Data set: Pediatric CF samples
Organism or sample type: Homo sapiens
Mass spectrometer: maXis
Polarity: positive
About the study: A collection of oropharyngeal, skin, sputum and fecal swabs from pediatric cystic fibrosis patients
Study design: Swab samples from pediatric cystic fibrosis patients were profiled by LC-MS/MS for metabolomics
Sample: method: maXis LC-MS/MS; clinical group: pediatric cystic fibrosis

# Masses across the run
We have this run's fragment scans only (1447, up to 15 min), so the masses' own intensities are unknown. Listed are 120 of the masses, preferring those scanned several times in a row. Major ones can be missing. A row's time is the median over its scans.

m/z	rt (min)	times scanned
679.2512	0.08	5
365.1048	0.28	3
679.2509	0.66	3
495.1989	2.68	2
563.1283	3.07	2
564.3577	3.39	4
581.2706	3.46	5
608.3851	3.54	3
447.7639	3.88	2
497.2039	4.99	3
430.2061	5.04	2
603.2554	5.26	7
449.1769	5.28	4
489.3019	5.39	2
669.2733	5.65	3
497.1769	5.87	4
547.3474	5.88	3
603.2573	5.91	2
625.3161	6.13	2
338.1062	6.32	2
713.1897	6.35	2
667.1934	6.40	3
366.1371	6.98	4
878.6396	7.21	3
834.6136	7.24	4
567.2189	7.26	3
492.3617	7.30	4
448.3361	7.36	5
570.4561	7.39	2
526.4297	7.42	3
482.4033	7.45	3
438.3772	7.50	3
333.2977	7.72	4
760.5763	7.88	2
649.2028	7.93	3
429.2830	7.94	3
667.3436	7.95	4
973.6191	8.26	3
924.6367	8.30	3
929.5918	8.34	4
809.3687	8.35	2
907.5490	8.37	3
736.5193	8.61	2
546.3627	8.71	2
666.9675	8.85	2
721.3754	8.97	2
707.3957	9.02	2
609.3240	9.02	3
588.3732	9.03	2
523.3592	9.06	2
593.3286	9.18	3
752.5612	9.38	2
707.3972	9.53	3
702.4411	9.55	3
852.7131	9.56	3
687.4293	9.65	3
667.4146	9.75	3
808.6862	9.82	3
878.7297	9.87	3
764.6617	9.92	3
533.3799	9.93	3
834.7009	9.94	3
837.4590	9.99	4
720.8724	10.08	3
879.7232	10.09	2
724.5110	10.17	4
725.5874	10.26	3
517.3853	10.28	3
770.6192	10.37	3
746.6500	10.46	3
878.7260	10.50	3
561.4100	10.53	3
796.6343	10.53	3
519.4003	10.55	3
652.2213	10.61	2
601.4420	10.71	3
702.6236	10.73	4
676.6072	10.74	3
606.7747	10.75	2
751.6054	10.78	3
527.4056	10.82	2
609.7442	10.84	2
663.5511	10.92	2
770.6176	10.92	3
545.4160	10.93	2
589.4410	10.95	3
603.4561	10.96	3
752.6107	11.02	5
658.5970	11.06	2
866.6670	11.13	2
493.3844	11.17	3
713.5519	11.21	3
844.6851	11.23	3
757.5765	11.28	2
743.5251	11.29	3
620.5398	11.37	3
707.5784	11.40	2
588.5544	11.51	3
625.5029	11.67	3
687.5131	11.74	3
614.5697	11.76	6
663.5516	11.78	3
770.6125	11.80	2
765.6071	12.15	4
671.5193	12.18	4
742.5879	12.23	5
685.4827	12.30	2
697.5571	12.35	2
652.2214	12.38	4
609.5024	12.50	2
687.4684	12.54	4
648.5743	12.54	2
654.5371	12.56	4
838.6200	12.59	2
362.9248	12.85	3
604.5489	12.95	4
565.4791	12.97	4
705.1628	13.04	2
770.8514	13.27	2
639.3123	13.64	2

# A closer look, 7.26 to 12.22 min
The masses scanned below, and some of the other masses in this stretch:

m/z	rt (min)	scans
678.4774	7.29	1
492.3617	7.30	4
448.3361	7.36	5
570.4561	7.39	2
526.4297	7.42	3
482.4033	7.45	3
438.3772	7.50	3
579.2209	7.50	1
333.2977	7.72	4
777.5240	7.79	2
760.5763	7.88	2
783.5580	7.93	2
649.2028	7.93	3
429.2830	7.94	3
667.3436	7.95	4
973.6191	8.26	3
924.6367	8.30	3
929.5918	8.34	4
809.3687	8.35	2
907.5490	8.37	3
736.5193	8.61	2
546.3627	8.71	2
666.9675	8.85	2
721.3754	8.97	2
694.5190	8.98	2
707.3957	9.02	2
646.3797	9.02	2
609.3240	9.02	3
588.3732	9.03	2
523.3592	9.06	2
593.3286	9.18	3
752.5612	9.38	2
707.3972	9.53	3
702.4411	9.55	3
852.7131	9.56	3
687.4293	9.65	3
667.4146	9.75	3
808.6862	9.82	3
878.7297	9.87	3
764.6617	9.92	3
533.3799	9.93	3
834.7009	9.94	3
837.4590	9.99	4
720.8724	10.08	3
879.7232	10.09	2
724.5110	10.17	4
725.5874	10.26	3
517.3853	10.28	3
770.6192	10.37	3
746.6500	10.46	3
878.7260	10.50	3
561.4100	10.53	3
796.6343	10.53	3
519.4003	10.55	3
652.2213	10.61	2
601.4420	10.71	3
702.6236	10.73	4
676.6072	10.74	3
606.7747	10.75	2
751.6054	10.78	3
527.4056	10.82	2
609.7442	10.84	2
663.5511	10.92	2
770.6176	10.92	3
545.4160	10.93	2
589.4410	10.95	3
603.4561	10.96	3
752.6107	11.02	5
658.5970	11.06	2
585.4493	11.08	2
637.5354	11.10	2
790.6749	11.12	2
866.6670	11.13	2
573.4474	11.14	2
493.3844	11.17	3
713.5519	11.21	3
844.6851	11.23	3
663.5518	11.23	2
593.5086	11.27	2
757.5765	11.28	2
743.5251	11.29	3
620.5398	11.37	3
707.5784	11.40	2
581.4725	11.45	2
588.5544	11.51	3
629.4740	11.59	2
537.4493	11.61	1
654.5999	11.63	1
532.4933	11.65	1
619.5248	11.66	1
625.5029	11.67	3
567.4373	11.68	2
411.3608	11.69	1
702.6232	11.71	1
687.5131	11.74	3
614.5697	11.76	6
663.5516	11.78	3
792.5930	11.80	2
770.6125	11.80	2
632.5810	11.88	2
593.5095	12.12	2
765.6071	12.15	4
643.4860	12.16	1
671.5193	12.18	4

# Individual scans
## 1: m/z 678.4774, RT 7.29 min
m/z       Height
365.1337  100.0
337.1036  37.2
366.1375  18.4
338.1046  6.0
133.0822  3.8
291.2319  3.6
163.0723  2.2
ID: Ion formula probably C35H68NO11+. This spectrum alone may not be enough to confirm it.

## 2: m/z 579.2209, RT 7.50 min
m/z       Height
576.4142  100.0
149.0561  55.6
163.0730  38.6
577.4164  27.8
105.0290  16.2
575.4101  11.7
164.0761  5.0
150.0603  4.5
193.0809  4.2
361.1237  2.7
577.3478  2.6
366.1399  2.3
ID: Ion formula probably C32H35O10+. Another ion of the same compound would help confirm this. Much of the strong signal is not assigned to this ion.

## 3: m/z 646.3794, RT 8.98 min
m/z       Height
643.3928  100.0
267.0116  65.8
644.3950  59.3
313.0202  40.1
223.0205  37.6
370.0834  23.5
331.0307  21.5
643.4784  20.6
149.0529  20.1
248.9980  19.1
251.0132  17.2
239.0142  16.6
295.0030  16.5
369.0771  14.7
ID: No confident match or formula.

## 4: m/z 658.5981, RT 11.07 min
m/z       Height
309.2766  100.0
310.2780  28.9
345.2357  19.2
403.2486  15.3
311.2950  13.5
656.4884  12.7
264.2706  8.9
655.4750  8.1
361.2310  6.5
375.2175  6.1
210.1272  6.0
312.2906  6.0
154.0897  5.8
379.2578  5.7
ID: Formula candidates: C39H80NO6+ 0.13.

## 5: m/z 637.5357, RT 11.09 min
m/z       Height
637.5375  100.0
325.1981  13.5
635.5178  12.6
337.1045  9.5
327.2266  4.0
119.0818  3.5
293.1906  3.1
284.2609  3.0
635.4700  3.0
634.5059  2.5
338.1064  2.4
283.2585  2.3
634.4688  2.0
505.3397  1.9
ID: Ion formula probably C39H73O6+. A better scan would help confirm this.

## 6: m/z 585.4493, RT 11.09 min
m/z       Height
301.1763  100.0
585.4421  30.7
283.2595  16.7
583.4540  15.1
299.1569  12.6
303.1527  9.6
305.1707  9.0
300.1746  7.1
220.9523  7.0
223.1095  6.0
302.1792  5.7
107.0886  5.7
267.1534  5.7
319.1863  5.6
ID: Ion formula probably C37H61O5+. A better scan would help confirm this. Much of the strong signal is not assigned to this ion.

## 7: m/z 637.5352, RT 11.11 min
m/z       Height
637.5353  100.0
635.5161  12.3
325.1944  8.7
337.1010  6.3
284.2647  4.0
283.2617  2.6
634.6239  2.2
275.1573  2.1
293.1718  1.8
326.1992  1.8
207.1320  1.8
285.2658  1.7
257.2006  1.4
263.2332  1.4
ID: Ion formula probably C39H73O6+. A better scan would help confirm this.

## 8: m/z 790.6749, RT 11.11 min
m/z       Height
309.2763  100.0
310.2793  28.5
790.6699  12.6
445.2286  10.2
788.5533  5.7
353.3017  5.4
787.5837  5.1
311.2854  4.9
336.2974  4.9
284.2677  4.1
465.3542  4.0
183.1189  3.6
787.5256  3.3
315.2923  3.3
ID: Ion C45H92NO9+, likely [M+NH4]+ of C45H88O9; structure open. A better scan would help confirm this.
Possible structures for C45H88O9 [M+NH4]+ (probability): CCCCCCCCC=CCCCCCCCC(=O)OCCOCCOCCOCCOCCOCCOCCOCCCCCCCCCCCCC (in silico) 0.15 | something else 0.85
Peak assignments: 790.6699 precursor | 309.2763 C20H37O2+

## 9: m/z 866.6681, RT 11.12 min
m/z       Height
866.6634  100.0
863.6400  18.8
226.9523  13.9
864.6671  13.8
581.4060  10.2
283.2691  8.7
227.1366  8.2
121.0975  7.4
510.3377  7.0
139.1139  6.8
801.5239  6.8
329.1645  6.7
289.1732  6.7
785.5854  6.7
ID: Ion formula probably C48H93NNaO10+. Another ion of the same compound would help confirm this.

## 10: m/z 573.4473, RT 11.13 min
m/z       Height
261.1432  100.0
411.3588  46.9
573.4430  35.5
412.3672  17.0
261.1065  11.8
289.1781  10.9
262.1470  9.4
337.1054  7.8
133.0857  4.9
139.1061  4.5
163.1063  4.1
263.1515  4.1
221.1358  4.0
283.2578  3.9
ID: Ion formula probably C36H61O5+. A better scan would help confirm this. Much of the strong signal is not assigned to this ion.

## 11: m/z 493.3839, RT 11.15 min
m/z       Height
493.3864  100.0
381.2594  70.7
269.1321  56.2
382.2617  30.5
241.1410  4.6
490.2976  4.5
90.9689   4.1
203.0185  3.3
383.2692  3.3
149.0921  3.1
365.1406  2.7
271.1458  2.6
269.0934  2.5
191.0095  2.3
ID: Ion formula probably C28H54NaO5+. A better scan would help confirm this.

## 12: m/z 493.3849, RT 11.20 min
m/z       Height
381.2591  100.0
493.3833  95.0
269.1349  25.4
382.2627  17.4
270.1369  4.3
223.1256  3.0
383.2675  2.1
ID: Ion C28H54NaO5+, likely [M+Na]+ of C28H54O5; structure open.
Possible structures for C28H54O5 [M+Na]+ (probability): 2-ethylhexyl 6-[6-(2-ethylhexoxy)-6-oxohexoxy]hexanoate, CCCCC(CC)COC(=O)CCCCCOCCCCCC(=O)OCC(CC)CCCC 0.21 | CCCCC(CC)COC(=O)CC(OCC(CC)CCCC)C(=O)OCC(CC)CCCC (in silico) 0.03 | something else 0.76
Peak assignments: 493.3833 precursor | 381.2591 C20H38NaO5+ | 269.1349 C12H22NaO5+

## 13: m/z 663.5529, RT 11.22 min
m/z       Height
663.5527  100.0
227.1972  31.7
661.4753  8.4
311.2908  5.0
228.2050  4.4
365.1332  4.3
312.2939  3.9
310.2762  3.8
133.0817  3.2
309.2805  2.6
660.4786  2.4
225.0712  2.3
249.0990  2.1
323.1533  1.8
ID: Ion formula probably C41H75O6+. A better scan would help confirm this.

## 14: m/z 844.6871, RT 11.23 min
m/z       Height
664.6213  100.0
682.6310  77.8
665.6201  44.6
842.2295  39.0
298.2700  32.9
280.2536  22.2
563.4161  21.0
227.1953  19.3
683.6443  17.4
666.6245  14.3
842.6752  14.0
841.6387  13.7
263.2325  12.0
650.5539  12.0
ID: Ion formula probably C48H94NO10+.
Peak assignments: 682.6310 C42H84NO5+ | 665.6201 C46H81O2+ | 664.6213 C42H82NO4+ | 650.5539 C36H76NO8+ | 563.4161 C30H59O9+

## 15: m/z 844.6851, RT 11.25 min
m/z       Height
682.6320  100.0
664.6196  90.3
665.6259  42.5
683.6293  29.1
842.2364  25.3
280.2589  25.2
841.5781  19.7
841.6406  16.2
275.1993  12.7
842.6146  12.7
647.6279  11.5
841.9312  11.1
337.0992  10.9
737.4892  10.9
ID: Ion C48H94NO10+, likely [M+H]+ of C48H93NO10; structure open. Class: Sphingolipids.
Peak assignments: 683.6293 C46H83O3+ | 682.6320 C42H84NO5+ | 664.6196 C42H82NO4+ | 275.1993 C18H27O2+

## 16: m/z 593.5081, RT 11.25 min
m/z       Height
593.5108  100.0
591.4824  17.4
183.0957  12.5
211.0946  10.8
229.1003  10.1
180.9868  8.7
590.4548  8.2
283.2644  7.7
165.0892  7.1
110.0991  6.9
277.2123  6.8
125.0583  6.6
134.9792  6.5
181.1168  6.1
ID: Ion formula probably C35H70NaO5+. Another ion of the same compound would help confirm this.

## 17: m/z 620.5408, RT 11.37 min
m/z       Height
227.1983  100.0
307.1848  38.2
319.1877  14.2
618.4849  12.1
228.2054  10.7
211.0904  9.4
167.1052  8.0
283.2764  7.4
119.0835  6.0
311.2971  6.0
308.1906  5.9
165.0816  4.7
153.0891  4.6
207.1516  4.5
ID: Ion formula probably C35H74NO7+. A better scan would help confirm this. Much of the strong signal is not assigned to this ion.

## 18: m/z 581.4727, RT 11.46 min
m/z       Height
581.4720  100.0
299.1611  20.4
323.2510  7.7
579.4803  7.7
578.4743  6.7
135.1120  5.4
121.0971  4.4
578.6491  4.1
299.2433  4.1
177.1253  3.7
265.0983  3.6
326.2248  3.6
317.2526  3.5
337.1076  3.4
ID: Ion formula probably C33H66NaO6+. Another ion of the same compound would help confirm this.

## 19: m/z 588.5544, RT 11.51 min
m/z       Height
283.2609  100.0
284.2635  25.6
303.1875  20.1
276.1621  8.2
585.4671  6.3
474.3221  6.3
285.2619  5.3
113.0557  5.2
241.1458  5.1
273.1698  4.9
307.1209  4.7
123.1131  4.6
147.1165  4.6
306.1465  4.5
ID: Ion C35H74NO5+, likely [M+NH4]+ of C35H70O5; structure open. A better scan would help confirm this.
Possible structures for C35H70O5 [M+NH4]+ (probability): 2-[2-(2-tridecoxyethoxy)ethoxy]ethyl hexadecanoate, CCCCCCCCCCCCCCCC(=O)OCCOCCOCCOCCCCCCCCCCCCC 0.42 | something else 0.58
Peak assignments: 283.2609 C18H35O2+ | 147.1165 C11H15+

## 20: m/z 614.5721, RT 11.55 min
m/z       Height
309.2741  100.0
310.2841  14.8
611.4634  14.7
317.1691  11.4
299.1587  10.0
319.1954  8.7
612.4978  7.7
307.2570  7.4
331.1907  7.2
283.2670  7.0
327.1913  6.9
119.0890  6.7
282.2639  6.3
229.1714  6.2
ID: Ion formula probably C37H76NO5+. A better scan would help confirm this. Much of the strong signal is not assigned to this ion.

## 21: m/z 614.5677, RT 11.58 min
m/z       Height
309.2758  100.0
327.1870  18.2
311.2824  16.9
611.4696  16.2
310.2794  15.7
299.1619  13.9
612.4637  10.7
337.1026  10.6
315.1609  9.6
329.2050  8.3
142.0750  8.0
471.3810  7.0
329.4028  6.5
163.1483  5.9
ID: Ion formula probably C37H76NO5+. A better scan would help confirm this.

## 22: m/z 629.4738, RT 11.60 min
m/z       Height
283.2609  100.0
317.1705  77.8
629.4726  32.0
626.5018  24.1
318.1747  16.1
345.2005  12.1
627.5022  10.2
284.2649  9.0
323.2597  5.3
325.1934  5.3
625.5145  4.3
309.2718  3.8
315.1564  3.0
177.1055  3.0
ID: Ion formula probably C39H65O6+. A better scan would help confirm this. Much of the strong signal is not assigned to this ion.

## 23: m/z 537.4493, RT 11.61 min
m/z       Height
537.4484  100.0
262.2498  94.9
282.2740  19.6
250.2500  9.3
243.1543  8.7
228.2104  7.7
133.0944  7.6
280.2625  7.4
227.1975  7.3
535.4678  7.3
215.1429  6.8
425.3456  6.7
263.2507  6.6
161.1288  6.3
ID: Ion formula probably C31H62NaO5+. Another ion of the same compound would help confirm this. Much of the strong signal is not assigned to this ion.

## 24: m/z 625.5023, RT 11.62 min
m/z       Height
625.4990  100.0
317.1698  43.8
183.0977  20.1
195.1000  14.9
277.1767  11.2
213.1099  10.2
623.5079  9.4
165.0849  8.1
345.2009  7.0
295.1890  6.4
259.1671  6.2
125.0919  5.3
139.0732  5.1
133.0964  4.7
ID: Low-mass fragments fit 133.0964 C5H13N2O2+.

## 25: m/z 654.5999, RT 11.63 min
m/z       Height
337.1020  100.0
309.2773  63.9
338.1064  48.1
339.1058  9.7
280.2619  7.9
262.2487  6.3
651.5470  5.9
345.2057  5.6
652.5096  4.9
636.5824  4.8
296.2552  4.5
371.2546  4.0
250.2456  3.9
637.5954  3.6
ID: Ion formula probably C40H80NO5+. A better scan would help confirm this.

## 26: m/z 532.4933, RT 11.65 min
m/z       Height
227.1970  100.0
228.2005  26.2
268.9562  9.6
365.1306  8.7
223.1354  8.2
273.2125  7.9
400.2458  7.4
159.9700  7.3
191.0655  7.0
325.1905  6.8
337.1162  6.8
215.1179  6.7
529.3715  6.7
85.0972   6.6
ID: Composition C31H66NO5+; not identified further. A better scan would help confirm this. Much of the strong signal is not assigned to this ion.

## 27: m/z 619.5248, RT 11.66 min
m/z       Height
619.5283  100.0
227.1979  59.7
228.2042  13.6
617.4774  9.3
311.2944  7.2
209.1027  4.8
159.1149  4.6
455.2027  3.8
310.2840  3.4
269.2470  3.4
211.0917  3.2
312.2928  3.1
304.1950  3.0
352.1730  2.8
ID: Ion formula probably C39H71O5+. A better scan would help confirm this.

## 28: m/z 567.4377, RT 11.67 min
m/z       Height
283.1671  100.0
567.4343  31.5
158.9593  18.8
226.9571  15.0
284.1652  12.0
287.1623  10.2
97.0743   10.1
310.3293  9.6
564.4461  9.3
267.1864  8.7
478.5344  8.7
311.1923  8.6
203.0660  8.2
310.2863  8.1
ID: Ion formula probably C37H59O4+.
Possible structures (probability): Hericene C, CCCCCCCCCCCCCCCCCC(=O)OCc1cc(OC)c(CC=C(C)CCC=C(C)C)c(O)c1C=O as [M+H-H2O]+ 0.14 | CC(OC(=O)CCC1CCCC1)C1CCC2C3CC=C4CC(OC(=O)CCC5CCCC5)CCC4(C)C3CCC12C as [M+H]+ 0.05 | something else 0.81
Peak assignments: 567.4343 precursor | 287.1623 C18H23O3+ | 283.1671 C19H23O2+

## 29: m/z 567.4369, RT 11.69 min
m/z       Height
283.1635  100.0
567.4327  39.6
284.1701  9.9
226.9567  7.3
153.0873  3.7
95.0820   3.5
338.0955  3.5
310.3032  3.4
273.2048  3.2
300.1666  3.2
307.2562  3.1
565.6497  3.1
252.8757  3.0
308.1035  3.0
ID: Ion formula probably C37H59O4+. A better scan would help confirm this. Much of the strong signal is not assigned to this ion.

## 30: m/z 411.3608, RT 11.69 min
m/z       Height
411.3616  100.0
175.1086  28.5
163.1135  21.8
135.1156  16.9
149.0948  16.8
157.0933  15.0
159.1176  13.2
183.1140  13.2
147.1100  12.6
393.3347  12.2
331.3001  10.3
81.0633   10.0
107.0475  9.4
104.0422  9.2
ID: Ion formula probably C29H47O+. A better scan would help confirm this.

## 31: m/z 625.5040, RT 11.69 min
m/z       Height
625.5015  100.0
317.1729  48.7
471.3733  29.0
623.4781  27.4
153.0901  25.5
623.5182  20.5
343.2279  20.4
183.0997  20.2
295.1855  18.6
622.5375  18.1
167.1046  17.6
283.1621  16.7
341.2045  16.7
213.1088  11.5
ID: Unassigned.

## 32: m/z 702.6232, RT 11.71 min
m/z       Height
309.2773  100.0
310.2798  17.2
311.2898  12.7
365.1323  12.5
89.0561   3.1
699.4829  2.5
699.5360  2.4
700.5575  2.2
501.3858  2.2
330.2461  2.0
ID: Ion formula probably C41H84NO7+.
Peak assignments: 309.2773 C20H37O2+

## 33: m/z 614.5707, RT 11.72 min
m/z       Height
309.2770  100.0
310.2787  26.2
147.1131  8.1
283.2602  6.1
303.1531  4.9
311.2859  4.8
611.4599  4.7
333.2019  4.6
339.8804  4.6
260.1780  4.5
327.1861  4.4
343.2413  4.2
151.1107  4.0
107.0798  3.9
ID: Ion formula probably C37H76NO5+.
Peak assignments: 309.2770 C20H37O2+ | 151.1107 C10H15O+

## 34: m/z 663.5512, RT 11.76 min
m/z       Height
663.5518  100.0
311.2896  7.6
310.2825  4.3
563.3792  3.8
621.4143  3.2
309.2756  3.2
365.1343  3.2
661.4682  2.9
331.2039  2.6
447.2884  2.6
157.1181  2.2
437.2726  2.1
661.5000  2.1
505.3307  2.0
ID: Ion formula probably C41H75O6+. A better scan would help confirm this.

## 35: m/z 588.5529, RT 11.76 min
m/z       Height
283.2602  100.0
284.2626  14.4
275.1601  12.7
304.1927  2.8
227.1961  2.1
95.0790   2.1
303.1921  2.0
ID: Ion formula probably C35H74NO5+. A better scan would help confirm this. Much of the strong signal is not assigned to this ion.

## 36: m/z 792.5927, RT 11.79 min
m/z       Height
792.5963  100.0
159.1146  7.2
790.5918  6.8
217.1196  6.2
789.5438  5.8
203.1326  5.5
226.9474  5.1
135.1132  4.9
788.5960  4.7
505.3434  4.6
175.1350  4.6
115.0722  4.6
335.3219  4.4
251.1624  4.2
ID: Ion formula probably C44H83NNaO9+. Another ion of the same compound would help confirm this.

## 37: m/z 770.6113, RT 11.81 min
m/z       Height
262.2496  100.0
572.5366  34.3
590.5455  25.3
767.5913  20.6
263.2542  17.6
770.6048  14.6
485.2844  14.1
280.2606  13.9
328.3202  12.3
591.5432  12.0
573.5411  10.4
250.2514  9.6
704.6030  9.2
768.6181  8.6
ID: Composition C44H84NO9+; not identified further. A better scan would help confirm this.

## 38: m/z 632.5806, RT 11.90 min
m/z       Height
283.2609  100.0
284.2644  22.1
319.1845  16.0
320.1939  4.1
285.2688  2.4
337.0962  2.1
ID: Tentatively CCCCCCCCCCCCCCCC(=O)OCCOCCOCCOCCOCCCCCCCCCCCCC or a related isomer (C37H74O6, [M+NH4]+). Class: Fatty Acyls.
Possible structures for C37H74O6 [M+NH4]+ (probability): CCCCCCCCCCCCCCCC(=O)OCCOCCOCCOCCOCCCCCCCCCCCCC 0.39 | something else 0.61
Peak assignments: 283.2609 C18H35O2+

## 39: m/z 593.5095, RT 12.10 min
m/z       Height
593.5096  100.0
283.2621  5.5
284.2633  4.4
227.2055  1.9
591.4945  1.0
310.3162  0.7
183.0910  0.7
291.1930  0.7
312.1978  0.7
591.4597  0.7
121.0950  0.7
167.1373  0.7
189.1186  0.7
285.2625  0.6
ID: Ion formula probably C35H70NaO5+. Another ion of the same compound would help confirm this.

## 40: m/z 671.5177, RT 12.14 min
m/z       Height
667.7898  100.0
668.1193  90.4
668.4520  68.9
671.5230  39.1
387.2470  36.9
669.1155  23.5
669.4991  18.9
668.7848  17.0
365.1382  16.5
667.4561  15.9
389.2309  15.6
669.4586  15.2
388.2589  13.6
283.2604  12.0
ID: Unknown.

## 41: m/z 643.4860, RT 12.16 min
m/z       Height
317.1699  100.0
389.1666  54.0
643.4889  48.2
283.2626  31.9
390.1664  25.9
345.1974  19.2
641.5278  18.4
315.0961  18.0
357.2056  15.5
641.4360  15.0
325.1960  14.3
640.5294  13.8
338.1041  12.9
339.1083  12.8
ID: Unknown.

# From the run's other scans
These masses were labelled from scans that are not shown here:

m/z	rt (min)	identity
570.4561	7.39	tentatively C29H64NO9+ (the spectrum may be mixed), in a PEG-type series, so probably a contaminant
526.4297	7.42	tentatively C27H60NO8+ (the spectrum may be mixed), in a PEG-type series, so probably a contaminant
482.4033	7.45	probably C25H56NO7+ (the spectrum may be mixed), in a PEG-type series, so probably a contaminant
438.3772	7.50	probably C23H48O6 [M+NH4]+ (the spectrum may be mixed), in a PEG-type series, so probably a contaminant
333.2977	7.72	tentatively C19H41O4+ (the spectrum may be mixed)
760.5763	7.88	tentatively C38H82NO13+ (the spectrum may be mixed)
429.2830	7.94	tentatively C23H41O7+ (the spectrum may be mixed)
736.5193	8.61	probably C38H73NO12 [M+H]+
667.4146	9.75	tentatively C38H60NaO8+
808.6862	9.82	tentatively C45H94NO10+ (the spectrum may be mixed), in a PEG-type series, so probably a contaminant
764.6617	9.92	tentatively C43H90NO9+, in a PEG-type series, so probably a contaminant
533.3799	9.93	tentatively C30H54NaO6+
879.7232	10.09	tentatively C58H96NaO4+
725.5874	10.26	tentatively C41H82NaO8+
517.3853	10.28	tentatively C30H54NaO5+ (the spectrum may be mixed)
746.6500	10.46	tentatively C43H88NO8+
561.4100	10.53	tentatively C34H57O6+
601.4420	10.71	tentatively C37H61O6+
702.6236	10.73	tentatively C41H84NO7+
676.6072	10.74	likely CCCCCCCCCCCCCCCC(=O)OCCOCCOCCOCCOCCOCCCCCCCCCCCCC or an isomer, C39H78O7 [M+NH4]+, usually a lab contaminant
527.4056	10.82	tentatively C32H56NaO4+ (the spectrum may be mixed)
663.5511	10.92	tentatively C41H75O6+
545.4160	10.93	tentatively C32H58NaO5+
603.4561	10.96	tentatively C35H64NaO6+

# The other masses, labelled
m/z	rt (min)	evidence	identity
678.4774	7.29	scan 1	tentatively C35H68NO11+
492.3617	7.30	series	likely an ethoxylated polymer, one of a series with steps of C2H4O
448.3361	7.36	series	likely an ethoxylated polymer, one of a series with steps of C2H4O
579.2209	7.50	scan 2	tentatively C32H35O10+ (the spectrum may be mixed)
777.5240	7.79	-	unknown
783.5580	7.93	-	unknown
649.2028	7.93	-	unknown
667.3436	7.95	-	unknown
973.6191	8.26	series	likely an ethoxylated polymer, one of a series with steps of C2H4O
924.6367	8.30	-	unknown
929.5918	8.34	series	likely an ethoxylated polymer, one of a series with steps of C2H4O
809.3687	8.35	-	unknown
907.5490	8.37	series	likely an ethoxylated polymer, one of a series with steps of C2H4O
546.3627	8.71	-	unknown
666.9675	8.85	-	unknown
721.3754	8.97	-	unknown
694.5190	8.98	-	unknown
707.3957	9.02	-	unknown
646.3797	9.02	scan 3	unknown
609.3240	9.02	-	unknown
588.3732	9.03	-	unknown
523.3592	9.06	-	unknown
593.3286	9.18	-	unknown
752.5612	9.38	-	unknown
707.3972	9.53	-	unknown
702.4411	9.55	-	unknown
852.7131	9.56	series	likely an ethoxylated polymer, one of a series with steps of C2H4O
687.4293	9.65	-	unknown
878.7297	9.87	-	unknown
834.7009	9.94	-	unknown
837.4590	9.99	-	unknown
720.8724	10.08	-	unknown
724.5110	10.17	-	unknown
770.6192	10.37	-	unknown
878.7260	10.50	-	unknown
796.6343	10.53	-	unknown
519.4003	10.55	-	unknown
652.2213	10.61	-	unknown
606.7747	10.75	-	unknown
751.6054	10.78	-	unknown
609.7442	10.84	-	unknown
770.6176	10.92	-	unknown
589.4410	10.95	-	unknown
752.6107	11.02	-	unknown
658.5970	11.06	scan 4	unknown
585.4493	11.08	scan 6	tentatively C37H61O5+ (the spectrum may be mixed)
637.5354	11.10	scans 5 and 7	tentatively C39H73O6+
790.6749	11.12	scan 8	probably C45H88O9 [M+NH4]+
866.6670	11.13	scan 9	tentatively C48H93NNaO10+
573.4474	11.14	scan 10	tentatively C36H61O5+ (the spectrum may be mixed)
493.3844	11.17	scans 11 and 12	probably C28H54O5 [M+Na]+
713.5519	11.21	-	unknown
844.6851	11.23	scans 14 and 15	probably C48H93NO10 [M+H]+
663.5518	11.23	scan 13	tentatively C41H75O6+
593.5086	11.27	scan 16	tentatively C35H70NaO5+
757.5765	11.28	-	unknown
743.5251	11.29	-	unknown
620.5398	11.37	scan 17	tentatively C35H74NO7+ (the spectrum may be mixed)
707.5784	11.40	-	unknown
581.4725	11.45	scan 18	tentatively C33H66NaO6+
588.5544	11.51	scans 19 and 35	probably C35H70O5 [M+NH4]+, in a PEG-type series, so probably a contaminant
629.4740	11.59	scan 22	tentatively C39H65O6+ (the spectrum may be mixed)
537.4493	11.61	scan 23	tentatively C31H62NaO5+ (the spectrum may be mixed)
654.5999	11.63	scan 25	tentatively C40H80NO5+
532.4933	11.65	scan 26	probably C31H66NO5+ (the spectrum may be mixed)
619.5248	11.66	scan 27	tentatively C39H71O5+
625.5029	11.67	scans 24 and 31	unknown
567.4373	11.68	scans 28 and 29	tentatively C37H59O4+
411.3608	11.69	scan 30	tentatively C29H47O+
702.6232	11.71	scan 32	tentatively C41H84NO7+
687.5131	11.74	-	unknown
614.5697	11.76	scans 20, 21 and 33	tentatively C37H76NO5+ (the spectrum may be mixed)
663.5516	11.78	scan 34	tentatively C41H75O6+
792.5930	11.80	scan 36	tentatively C44H83NNaO9+
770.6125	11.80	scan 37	probably C44H84NO9+
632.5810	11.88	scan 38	tentatively CCCCCCCCCCCCCCCC(=O)OCCOCCOCCOCCOCCCCCCCCCCCCC or an isomer, C37H74O6 [M+NH4]+, usually a lab contaminant
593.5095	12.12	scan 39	tentatively C35H70NaO5+
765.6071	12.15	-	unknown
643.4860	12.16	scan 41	unknown
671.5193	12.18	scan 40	unknown